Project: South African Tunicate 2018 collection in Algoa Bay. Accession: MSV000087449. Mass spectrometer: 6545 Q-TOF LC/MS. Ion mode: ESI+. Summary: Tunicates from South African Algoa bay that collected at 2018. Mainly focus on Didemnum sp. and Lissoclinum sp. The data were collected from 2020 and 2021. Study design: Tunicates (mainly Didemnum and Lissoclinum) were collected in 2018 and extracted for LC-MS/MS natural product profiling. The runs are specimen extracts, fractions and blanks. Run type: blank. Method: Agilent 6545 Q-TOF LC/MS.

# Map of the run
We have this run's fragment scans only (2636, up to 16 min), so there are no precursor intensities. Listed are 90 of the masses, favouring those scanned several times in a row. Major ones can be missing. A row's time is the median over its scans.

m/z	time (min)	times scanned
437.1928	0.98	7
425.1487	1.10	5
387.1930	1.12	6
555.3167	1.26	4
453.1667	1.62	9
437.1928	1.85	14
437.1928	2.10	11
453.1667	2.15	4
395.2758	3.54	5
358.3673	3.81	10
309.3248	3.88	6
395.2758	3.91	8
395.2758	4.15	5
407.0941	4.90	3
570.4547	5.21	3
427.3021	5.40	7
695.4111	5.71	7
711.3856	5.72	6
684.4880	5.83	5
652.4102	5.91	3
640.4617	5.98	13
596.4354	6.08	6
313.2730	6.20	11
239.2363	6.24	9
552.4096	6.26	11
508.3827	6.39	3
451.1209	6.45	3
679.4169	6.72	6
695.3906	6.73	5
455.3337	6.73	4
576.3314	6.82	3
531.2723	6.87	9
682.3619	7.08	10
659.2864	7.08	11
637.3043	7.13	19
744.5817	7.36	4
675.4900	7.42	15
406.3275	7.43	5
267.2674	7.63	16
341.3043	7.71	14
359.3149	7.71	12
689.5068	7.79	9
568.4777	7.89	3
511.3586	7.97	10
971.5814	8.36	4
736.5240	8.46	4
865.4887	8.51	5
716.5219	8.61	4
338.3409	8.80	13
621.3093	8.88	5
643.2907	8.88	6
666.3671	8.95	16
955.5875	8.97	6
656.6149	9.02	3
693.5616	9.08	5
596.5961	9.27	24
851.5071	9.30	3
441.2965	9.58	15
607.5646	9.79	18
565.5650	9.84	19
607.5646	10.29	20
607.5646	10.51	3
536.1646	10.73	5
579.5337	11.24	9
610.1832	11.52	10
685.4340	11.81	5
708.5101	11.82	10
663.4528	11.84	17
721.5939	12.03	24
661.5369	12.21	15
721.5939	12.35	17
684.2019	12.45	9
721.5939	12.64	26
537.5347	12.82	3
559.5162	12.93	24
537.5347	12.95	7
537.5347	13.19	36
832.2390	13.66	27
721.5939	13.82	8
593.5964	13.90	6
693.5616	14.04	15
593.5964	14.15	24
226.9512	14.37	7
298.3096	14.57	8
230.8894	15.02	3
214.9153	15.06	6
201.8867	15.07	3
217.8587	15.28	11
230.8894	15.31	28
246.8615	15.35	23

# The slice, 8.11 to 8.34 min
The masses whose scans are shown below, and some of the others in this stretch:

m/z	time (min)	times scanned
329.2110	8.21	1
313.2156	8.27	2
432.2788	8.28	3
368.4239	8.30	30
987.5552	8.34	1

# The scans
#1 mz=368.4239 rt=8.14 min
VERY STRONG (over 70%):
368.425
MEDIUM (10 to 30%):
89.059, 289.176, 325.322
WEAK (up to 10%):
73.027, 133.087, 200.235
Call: Composition C25H54N+; not identified further. A better scan would help confirm this.

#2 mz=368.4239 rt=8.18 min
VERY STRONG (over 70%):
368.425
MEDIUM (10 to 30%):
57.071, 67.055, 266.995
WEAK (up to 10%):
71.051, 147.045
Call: Composition C25H54N+; not identified further. A better scan would help confirm this.

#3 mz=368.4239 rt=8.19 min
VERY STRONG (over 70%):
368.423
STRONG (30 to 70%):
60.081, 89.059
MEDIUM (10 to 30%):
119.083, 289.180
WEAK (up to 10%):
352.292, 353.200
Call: Composition C25H54N+; not identified further. A better scan would help confirm this.

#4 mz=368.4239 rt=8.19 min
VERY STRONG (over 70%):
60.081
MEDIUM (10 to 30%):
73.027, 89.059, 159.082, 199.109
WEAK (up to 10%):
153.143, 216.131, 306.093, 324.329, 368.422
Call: [M]+ of C25H54N; probably docosyl(trimethyl)azanium, CCCCCCCCCCCCCCCCCCCCCC[N+](C)(C)C or a near isomer. A better scan would help confirm this.
Annotated peaks: 60.081: C3H10N+; 368.422: C25H54N+ (precursor)

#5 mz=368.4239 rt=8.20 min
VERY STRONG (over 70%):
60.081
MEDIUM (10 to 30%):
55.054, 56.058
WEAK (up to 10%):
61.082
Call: Tentative composition C25H54N+.
Annotated peaks: 55.054: C4H7+; 60.081: C3H10N+

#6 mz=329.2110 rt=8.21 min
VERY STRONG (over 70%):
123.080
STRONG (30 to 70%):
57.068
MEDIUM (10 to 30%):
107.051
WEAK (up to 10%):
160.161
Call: Likely formula C21H28O3 ([M+H]+, ion C21H29O3+).
Annotated peaks: 123.080: C8H11O+

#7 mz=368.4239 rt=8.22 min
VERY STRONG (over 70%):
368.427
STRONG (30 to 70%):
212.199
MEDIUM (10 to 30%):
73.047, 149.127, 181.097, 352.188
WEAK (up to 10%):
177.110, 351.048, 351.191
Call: Composition C25H54N+; not identified further. A better scan would help confirm this.

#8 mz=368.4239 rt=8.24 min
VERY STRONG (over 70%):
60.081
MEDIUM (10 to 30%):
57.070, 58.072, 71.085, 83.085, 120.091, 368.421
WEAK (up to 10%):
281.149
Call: [M]+ of C25H54N; a weak lead is docosyl(trimethyl)azanium, CCCCCCCCCCCCCCCCCCCCCC[N+](C)(C)C or something close to it. Class: Organonitrogen compounds.
Annotated peaks: 57.070: C4H9+; 60.081: C3H10N+; 71.085: C5H11+; 83.085: C6H11+; 368.421: C25H54N+ (precursor)
Ranked candidates for C25H54N [M]+: docosyl(trimethyl)azanium, CCCCCCCCCCCCCCCCCCCCCC[N+](C)(C)C, p=0.42; other, p=0.58

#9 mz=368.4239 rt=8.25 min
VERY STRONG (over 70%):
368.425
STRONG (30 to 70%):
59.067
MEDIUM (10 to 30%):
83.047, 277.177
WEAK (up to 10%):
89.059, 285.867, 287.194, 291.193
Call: Composition C25H54N+; not identified further. A better scan would help confirm this.

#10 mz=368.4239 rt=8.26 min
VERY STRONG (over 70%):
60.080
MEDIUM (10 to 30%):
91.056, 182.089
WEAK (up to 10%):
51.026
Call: [M]+ of C25H54N; probably docosyl(trimethyl)azanium, CCCCCCCCCCCCCCCCCCCCCC[N+](C)(C)C or a near isomer. A better scan would help confirm this.
Annotated peaks: 60.080: C3H10N+

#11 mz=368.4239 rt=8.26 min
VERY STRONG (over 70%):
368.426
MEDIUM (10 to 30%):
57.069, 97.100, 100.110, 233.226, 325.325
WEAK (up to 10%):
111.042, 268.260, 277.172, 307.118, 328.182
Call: Composition C25H54N+; not identified further. A better scan would help confirm this.

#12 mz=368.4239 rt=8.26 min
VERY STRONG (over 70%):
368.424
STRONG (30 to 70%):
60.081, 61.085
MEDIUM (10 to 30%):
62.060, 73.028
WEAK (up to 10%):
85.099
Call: Composition C25H54N+; not identified further. A better scan would help confirm this.

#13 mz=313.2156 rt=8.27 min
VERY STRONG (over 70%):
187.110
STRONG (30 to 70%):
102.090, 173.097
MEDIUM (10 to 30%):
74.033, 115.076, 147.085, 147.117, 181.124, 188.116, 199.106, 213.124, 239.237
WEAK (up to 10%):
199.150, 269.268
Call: Tentative composition C21H29O2+. Some main peaks are unassigned, so the spectrum may be mixed.

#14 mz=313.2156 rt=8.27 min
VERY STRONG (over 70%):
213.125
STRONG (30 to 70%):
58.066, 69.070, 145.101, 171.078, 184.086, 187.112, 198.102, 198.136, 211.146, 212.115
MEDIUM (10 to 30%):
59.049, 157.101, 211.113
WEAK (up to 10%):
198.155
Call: Tentative composition C21H29O2+. A better scan would help confirm this.

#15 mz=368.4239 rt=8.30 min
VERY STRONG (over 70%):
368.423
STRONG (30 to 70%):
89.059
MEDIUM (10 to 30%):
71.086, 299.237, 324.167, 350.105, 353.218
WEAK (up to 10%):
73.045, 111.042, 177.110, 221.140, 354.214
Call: Composition C25H54N+; not identified further. A better scan would help confirm this.

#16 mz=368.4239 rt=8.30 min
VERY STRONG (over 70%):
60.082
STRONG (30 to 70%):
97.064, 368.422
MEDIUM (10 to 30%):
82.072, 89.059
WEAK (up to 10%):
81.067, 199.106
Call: Tentative composition C25H54N+. A better scan would help confirm this.

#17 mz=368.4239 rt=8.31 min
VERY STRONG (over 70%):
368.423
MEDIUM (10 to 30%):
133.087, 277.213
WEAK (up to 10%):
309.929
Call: Tentative composition C25H54N+. A better scan would help confirm this.

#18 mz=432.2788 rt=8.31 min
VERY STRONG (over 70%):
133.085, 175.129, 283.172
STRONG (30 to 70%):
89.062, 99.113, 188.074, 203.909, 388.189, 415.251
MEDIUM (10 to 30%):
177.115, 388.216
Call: Tentative composition C18H42NO10+. This spectrum alone may not be enough to confirm it. Some main peaks are unassigned, so the spectrum may be mixed.

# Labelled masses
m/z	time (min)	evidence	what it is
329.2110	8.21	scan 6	probably C21H28O3 [M+H]+
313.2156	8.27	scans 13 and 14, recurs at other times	tentatively C21H29O2+ (the spectrum may be mixed) (perhaps background, or a peak's tail)
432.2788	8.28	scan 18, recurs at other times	tentatively C18H42NO10+ (the spectrum may be mixed) (perhaps background, or a peak's tail)
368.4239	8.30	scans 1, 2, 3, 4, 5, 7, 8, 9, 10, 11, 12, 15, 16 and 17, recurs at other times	likely docosyl(trimethyl)azanium or an isomer, C25H54N [M]+, usually a lab contaminant (perhaps background, or a peak's tail)
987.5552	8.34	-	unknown